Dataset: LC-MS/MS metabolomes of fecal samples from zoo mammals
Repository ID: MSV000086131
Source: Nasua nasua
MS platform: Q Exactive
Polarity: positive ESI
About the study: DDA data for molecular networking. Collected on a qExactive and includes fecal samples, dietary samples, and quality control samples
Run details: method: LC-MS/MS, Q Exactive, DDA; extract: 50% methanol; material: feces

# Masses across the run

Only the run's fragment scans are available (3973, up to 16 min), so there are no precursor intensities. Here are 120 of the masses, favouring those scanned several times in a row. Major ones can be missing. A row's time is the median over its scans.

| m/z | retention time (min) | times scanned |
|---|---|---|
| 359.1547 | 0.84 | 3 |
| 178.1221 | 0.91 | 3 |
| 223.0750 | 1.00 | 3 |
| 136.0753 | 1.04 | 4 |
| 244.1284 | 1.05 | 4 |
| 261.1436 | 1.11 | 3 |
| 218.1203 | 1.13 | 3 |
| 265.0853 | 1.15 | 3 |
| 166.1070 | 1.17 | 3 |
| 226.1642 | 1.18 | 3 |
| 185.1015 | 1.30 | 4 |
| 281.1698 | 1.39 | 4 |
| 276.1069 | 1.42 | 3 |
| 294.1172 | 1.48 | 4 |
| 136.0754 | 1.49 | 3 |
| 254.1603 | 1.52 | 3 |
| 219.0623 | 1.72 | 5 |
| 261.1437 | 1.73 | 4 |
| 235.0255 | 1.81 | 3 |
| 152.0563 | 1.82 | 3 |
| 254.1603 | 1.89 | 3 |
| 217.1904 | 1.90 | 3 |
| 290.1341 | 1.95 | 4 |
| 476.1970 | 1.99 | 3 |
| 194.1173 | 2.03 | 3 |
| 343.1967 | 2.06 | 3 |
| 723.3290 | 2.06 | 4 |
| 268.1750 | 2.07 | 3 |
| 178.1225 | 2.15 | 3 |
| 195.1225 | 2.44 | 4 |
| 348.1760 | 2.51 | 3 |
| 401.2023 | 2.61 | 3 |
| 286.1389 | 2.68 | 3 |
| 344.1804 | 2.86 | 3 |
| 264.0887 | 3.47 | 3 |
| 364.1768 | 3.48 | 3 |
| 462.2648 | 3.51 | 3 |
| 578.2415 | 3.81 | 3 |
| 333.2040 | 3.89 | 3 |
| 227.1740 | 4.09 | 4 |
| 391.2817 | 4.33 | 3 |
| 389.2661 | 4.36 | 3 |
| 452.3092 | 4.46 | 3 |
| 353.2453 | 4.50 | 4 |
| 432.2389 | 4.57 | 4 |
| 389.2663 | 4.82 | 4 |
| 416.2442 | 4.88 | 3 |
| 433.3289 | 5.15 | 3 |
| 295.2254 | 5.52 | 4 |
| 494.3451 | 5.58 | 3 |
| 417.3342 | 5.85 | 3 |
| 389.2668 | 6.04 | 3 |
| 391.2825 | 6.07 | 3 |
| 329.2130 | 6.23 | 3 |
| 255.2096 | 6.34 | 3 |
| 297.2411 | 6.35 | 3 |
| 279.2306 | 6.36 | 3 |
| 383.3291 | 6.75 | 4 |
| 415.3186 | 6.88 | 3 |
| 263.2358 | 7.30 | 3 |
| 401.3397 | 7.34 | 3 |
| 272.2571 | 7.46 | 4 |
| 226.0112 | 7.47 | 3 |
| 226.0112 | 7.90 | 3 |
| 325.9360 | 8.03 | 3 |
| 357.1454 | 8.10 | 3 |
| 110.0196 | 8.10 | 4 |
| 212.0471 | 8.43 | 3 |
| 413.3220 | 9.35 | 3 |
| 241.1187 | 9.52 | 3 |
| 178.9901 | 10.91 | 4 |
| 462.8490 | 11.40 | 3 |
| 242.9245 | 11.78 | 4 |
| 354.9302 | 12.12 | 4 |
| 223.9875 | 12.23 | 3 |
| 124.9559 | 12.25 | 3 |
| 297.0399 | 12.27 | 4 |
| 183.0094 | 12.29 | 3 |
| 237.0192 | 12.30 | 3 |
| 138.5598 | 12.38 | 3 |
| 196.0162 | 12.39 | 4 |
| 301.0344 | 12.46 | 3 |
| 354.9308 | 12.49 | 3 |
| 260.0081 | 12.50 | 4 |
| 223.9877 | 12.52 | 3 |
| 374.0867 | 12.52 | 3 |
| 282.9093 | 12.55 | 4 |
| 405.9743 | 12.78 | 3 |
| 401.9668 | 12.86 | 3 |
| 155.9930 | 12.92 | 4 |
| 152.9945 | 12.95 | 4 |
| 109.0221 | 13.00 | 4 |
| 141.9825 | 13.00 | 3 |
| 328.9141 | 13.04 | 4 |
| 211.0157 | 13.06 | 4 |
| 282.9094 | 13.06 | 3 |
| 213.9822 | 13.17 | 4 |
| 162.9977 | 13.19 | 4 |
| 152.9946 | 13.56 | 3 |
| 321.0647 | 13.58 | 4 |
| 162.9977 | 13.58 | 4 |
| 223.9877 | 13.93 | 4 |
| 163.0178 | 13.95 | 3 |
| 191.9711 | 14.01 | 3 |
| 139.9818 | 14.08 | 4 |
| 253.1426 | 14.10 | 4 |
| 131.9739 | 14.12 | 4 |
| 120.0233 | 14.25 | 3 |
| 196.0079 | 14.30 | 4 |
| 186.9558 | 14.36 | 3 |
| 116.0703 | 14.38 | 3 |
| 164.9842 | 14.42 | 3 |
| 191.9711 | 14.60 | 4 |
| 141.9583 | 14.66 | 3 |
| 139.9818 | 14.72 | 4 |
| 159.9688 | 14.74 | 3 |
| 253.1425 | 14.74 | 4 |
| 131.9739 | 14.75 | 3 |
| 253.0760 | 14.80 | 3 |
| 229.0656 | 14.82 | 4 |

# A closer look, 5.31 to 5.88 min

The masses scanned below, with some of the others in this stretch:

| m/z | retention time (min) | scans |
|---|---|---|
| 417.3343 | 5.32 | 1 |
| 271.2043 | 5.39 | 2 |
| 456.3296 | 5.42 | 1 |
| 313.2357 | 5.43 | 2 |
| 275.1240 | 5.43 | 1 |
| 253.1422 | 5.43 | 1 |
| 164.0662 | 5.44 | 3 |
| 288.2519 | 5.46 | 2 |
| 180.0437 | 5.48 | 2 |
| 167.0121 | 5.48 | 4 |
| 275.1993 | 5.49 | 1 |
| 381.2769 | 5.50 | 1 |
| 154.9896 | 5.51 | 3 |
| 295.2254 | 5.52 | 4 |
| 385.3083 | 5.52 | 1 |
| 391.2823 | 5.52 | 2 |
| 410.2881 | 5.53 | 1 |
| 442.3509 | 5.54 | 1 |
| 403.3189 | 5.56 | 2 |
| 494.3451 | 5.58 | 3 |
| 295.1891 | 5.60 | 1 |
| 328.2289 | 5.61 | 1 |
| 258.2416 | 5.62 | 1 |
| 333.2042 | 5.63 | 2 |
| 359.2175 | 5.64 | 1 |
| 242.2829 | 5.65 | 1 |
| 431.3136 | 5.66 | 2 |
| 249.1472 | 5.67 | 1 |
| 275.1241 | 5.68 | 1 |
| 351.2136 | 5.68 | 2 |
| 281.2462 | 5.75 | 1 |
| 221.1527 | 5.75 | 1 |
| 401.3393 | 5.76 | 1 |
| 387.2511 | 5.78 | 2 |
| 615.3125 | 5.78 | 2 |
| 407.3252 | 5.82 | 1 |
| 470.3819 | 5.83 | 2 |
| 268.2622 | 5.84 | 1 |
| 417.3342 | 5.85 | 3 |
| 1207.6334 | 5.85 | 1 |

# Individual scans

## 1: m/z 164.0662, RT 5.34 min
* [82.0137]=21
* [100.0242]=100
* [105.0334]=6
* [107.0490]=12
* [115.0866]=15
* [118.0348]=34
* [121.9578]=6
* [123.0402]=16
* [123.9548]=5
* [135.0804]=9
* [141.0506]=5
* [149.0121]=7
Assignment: Unknown.

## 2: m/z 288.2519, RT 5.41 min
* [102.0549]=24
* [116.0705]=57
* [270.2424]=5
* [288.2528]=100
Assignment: [M+H]+ of C16H33NO3; probably 2-(dodecylamino)-3-hydroxybutanoic acid, CCCCCCCCCCCCNC(C(=O)O)C(C)O or a near isomer.
Fragment ions:
  102.0549 C4H8NO2+
  116.0705 C5H10NO2+
  270.2424 C16H32NO2+
  288.2528 C16H34NO3+ (precursor)
Possible structures for C16H33NO3 [M+H]+ (probability):
  2-(dodecylamino)-3-hydroxybutanoic acid, CCCCCCCCCCCCNC(C(=O)O)C(C)O (0.35)
  3-[2-hydroxydodecyl(methyl)amino]propanoic acid, CCCCCCCCCCC(O)CN(C)CCC(=O)O (0.06)
  something else (0.59)

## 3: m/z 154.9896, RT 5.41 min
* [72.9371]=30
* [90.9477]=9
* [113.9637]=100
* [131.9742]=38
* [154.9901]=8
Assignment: Likely inorganic or metal-containing ion.

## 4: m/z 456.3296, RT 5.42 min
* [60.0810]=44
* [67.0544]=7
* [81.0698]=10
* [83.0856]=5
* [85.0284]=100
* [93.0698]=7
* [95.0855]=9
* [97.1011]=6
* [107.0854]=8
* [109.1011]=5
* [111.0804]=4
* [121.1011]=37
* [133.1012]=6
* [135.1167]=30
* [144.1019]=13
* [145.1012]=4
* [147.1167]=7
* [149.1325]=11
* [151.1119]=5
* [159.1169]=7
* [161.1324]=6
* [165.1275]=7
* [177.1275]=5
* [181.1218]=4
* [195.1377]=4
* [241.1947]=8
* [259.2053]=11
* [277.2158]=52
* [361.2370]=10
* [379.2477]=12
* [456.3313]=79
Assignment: Level 3: CAR 18:2;O2 | C25H45NO6 | [M+H]+.
Fragment ions:
  60.0810 C3H10N+
  67.0544 C5H7+
  81.0698 C6H9+
  83.0856 C6H11+
  85.0284 C4H5O2+
  93.0698 C7H9+
  95.0855 C7H11+
  97.1011 C7H13+
  107.0854 C8H11+
  109.1011 C8H13+
  111.0804 C7H11O+
  121.1011 C9H13+
  133.1012 C10H13+
  135.1167 C10H15+
  144.1019 C7H14NO2+
  145.1012 C11H13+
  147.1167 C11H15+
  149.1325 C11H17+
  151.1119 C10H15O+
  159.1169 C12H15+
  161.1324 C12H17+
  165.1275 C11H17O+
  177.1275 C12H17O+
  181.1218 C11H17O2+
  195.1377 C12H19O2+
  241.1947 C18H25+
  277.2158 C18H29O2+
  361.2370 C22H33O4+
  379.2477 C22H35O5+
  456.3313 C25H46NO6+ (precursor)

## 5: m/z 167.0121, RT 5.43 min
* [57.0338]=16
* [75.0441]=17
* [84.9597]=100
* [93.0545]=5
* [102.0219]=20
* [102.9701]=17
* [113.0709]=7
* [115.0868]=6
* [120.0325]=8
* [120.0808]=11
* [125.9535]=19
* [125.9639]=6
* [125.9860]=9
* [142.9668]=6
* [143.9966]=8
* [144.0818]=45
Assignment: Probably not a sample metabolite as such: calcium adduct ion, CaC5H7N2O2+.

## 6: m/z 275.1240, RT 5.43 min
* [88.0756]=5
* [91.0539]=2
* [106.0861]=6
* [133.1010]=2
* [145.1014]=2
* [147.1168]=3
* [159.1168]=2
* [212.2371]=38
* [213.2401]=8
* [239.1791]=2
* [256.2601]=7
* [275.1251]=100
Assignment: The ion is C14H20NaO4+. Another ion of the same compound would help confirm this.

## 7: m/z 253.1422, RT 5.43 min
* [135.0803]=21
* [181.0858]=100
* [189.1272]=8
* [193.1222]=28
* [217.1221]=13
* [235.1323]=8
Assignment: C14H21O4+; most likely C14H20O4 as [M+H]+. No structure assigned.
Fragment ions:
  135.0803 C9H11O+
  181.0858 C10H13O3+
  189.1272 C13H17O+
  193.1222 C12H17O2+
  217.1221 C14H17O2+
  235.1323 C14H19O3+

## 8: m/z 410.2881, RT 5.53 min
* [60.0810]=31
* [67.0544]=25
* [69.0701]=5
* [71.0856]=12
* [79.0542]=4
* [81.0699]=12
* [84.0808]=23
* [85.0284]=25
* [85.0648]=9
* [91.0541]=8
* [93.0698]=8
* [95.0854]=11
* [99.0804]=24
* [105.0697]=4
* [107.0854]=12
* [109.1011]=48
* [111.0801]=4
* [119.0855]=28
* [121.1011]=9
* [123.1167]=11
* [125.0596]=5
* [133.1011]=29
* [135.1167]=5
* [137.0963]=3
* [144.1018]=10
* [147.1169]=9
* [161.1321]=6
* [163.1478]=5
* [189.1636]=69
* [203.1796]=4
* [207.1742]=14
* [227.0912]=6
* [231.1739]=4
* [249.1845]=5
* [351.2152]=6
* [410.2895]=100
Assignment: C23H40NO5+; most likely C23H39NO5 as [M+H]+. No structure assigned.
Fragment ions:
  60.0810 C3H10N+
  67.0544 C5H7+
  69.0701 C5H9+
  71.0856 C5H11+
  79.0542 C6H7+
  81.0699 C6H9+
  84.0808 C5H10N+
  85.0284 C4H5O2+
  85.0648 C5H9O+
  91.0541 C7H7+
  93.0698 C7H9+
  95.0854 C7H11+
  99.0804 C6H11O+
  105.0697 C8H9+
  107.0854 C8H11+
  109.1011 C8H13+
  111.0801 C7H11O+
  119.0855 C9H11+
  121.1011 C9H13+
  123.1167 C9H15+
  125.0596 C7H9O2+
  133.1011 C10H13+
  135.1167 C10H15+
  137.0963 C9H13O+
  144.1018 C7H14NO2+
  147.1169 C11H15+
  161.1321 C12H17+
  163.1478 C12H19+
  189.1636 C14H21+
  203.1796 C15H23+
  207.1742 C14H23O+
  227.0912 C11H15O5+
  231.1739 C16H23O+
  249.1845 C16H25O2+
  351.2152 C20H31O5+
  410.2895 C23H40NO5+ (precursor)

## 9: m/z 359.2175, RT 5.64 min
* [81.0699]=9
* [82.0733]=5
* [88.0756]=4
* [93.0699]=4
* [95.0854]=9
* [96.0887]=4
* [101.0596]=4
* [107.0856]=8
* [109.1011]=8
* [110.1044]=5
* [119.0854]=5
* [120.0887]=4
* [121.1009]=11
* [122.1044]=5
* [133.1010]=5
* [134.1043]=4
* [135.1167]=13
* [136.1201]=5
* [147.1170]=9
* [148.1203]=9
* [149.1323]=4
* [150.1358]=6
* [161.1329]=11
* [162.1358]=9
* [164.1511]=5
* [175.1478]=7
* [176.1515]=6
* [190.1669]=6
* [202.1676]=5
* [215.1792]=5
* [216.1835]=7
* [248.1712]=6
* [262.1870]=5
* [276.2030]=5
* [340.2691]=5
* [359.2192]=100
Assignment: Best ion formula, uncertain: C20H32NaO4+. A better scan would help confirm this.

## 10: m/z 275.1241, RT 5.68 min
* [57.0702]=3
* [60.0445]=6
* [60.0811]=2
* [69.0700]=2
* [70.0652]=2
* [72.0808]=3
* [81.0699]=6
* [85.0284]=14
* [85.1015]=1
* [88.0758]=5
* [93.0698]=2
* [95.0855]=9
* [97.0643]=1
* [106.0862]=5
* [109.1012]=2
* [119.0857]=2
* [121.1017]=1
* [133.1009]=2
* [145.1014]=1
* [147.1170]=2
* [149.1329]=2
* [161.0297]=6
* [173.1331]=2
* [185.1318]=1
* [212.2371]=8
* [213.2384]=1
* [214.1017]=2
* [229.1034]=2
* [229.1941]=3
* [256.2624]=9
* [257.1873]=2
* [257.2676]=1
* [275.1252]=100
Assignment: Fragments with one fitting formula: 173.1331 C13H17+, 149.1329 C11H17+, 147.1170 C11H15+, 145.1014 C11H13+, 133.1009 C10H13+, 121.1017 C9H13+, 119.0857 C9H11+, 109.1012 C8H13+, 106.0862 C4H12NO2+, 95.0855 C7H11+, 93.0698 C7H9+, 88.0758 C4H10NO+, 85.1015 C6H13+, 85.0284 C4H5O2+, 81.0699 C6H9+, 72.0808 C4H10N+, 70.0652 C4H8N+, 69.0700 C5H9+, 60.0811 C3H10N+, 60.0445 C2H6NO+, 57.0702 C4H9+.

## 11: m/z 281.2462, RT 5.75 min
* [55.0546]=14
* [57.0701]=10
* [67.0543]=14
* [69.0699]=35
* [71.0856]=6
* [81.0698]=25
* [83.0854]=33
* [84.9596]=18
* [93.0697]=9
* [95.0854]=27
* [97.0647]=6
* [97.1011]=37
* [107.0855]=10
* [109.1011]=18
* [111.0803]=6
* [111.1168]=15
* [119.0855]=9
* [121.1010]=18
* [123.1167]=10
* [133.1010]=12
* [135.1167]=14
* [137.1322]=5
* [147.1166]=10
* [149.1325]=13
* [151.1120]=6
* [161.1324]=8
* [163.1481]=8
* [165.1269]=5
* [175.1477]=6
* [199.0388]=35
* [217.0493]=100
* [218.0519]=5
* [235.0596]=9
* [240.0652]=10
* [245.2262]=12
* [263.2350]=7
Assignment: The ion is C18H33O2+.
Fragment ions:
  55.0546 C4H7+
  57.0701 C4H9+
  67.0543 C5H7+
  69.0699 C5H9+
  71.0856 C5H11+
  81.0698 C6H9+
  83.0854 C6H11+
  93.0697 C7H9+
  95.0854 C7H11+
  97.0647 C6H9O+
  97.1011 C7H13+
  107.0855 C8H11+
  109.1011 C8H13+
  111.0803 C7H11O+
  111.1168 C8H15+
  119.0855 C9H11+
  121.1010 C9H13+
  123.1167 C9H15+
  133.1010 C10H13+
  135.1167 C10H15+
  137.1322 C10H17+
  147.1166 C11H15+
  149.1325 C11H17+
  151.1120 C10H15O+
  163.1481 C12H19+
  165.1269 C11H17O+
  245.2262 C18H29+

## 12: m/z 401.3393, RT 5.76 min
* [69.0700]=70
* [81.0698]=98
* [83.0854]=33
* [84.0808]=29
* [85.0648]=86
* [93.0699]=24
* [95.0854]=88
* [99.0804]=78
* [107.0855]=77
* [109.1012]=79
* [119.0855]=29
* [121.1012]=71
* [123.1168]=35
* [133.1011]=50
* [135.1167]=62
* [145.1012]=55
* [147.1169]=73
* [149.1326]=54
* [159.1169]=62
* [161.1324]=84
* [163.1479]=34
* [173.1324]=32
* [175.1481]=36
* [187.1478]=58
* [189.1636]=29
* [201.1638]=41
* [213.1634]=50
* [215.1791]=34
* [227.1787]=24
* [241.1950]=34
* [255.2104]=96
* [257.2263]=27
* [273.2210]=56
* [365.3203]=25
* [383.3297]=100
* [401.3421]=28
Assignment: Mass differences fit H2O to 383.3297, 2 H2O to 365.3203. Fragments with one fitting formula: 173.1324 C13H17+, 163.1479 C12H19+, 161.1324 C12H17+, 159.1169 C12H15+, 149.1326 C11H17+, 147.1169 C11H15+, 145.1012 C11H13+, 135.1167 C10H15+, 133.1011 C10H13+, 123.1168 C9H15+, 121.1012 C9H13+, 119.0855 C9H11+, 109.1012 C8H13+, 107.0855 C8H11+, 99.0804 C6H11O+, 95.0854 C7H11+, 93.0699 C7H9+, 85.0648 C5H9O+, 84.0808 C5H10N+, 83.0854 C6H11+, 81.0698 C6H9+, 69.0700 C5H9+.

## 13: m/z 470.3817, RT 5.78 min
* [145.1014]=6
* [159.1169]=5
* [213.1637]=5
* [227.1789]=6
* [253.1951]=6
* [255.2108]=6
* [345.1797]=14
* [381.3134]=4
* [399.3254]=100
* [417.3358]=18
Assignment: [M+NH4]+ of C27H48O5; probably Latimerol, CC(CCCC(CO)CO)C1CCC2C3C(O)CC4CC(O)CCC4(C)C3CC(O)C12C or a near isomer. Likely class: Steroids and steroid derivatives.
Fragment ions:
  145.1014 C11H13+
  159.1169 C12H15+
  213.1637 C16H21+
  227.1789 C17H23+
  253.1951 C19H25+
  255.2108 C19H27+
  381.3134 C27H41O+
  399.3254 C27H43O2+
  417.3358 C27H45O3+
Possible structures for C27H48O5 [M+NH4]+ (probability):
  Latimerol, CC(CCCC(CO)CO)C1CCC2C3C(O)CC4CC(O)CCC4(C)C3CC(O)C12C (0.14)
  something else (0.86)

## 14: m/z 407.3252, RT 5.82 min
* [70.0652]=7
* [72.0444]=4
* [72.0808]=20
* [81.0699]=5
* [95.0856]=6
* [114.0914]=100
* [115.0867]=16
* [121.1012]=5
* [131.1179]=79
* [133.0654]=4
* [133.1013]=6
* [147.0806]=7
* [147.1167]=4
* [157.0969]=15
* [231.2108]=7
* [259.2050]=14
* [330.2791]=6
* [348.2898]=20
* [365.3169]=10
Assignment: C24H43N2O3+; most likely C24H42N2O3 as [M+H]+. No structure assigned.
Fragment ions:
  70.0652 C4H8N+
  72.0444 C3H6NO+
  72.0808 C4H10N+
  81.0699 C6H9+
  95.0856 C7H11+
  114.0914 C6H12NO+
  115.0867 C5H11N2O+
  121.1012 C9H13+
  131.1179 C6H15N2O+
  133.0654 C9H9O+
  133.1013 C10H13+
  147.0806 C10H11O+
  147.1167 C11H15+
  157.0969 C7H13N2O2+
  231.2108 C17H27+
  259.2050 C18H27O+
  330.2791 C22H36NO+
  348.2898 C22H38NO2+
  365.3169 C22H41N2O2+

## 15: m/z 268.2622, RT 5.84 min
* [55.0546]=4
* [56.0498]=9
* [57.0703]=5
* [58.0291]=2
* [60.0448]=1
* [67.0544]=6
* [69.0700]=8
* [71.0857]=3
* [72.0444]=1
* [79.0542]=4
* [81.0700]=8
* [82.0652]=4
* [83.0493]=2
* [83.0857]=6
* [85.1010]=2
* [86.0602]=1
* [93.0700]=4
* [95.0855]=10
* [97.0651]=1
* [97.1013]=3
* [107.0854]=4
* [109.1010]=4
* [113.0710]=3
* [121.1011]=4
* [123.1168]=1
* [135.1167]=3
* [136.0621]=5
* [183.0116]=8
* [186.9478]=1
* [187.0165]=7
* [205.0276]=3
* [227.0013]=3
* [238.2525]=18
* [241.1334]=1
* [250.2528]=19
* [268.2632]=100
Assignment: The ion is C17H34NO+.
Fragment ions:
  55.0546 C4H7+
  56.0498 C3H6N+
  57.0703 C4H9+
  58.0291 C2H4NO+
  60.0448 C2H6NO+
  67.0544 C5H7+
  69.0700 C5H9+
  71.0857 C5H11+
  72.0444 C3H6NO+
  79.0542 C6H7+
  81.0700 C6H9+
  82.0652 C5H8N+
  83.0493 C5H7O+
  83.0857 C6H11+
  85.1010 C6H13+
  86.0602 C4H8NO+
  93.0700 C7H9+
  95.0855 C7H11+
  97.0651 C6H9O+
  97.1013 C7H13+
  107.0854 C8H11+
  109.1010 C8H13+
  121.1011 C9H13+
  123.1168 C9H15+
  135.1167 C10H15+
  238.2525 C16H32N+
  250.2528 C17H32N+
  268.2632 C17H34NO+ (precursor)

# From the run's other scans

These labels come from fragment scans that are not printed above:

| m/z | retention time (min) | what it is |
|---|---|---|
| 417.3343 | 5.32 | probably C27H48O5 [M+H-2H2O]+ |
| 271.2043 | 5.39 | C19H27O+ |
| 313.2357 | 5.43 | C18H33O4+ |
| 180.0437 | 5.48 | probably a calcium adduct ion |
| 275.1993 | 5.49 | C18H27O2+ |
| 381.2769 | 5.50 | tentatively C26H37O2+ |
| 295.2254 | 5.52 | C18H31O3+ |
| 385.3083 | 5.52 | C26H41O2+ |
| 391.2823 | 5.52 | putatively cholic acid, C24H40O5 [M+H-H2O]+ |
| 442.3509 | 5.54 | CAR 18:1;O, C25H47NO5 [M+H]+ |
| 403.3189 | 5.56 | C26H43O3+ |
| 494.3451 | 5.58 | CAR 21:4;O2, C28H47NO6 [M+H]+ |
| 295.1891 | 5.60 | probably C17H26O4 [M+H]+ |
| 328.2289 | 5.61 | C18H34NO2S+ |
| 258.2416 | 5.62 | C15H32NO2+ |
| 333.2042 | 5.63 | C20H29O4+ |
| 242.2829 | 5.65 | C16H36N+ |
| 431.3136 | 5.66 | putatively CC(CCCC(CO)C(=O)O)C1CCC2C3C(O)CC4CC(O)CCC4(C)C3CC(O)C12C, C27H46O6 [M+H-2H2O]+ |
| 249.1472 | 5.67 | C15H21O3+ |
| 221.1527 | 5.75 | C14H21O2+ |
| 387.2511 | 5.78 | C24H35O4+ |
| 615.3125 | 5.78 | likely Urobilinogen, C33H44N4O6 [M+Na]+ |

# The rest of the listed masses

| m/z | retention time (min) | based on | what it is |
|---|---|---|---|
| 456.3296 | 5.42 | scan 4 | CAR 18:2;O2, C25H45NO6 [M+H]+ |
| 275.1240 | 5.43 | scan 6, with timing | probably [M+Na]+ of the molecule that gives 253.1422 (C14H20O4) |
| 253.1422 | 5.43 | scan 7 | probably C14H20O4 [M+H]+ |
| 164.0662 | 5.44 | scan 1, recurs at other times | not assigned (perhaps background, or a peak's tail) |
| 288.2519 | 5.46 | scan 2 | likely 2-(dodecylamino)-3-hydroxybutanoic acid or an isomer, C16H33NO3 [M+H]+ |
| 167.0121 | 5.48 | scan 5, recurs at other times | probably a calcium adduct ion (perhaps background, or a peak's tail) |
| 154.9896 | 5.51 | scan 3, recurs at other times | probably an inorganic or metal-containing ion (perhaps background, or a peak's tail) |
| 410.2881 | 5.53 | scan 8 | probably C23H39NO5 [M+H]+ |
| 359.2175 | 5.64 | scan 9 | tentatively C20H32NaO4+ |
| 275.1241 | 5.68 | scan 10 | not assigned |
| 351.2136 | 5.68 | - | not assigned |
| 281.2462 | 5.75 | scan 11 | C18H33O2+ |
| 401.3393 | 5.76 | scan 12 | not assigned |
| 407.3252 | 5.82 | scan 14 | probably C24H42N2O3 [M+H]+ |
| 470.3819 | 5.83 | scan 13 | likely Latimerol or an isomer, C27H48O5 [M+NH4]+ |
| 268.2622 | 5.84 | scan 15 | C17H34NO+ |
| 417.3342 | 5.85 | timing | probably [M+H-2H2O]+ of the molecule that gives 470.3819 (likely Latimerol or an isomer) |
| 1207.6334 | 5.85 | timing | probably [2M+Na]+ of the molecule that gives 615.3125 (likely Urobilinogen) |

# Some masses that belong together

- At 5.43 min, 2 masses probably come from one molecule, C14H20O4: 253.1422 [M+H]+ and 275.1240 [M+Na]+.
- At 5.78 min, 2 masses probably come from one molecule, likely Urobilinogen (C33H44N4O6): 615.3125 [M+Na]+ and 1207.6334 [2M+Na]+.
- At 5.83 min, 2 masses probably come from one molecule, likely Latimerol or an isomer (C27H48O5): 470.3819 [M+NH4]+ and 417.3342 [M+H-2H2O]+.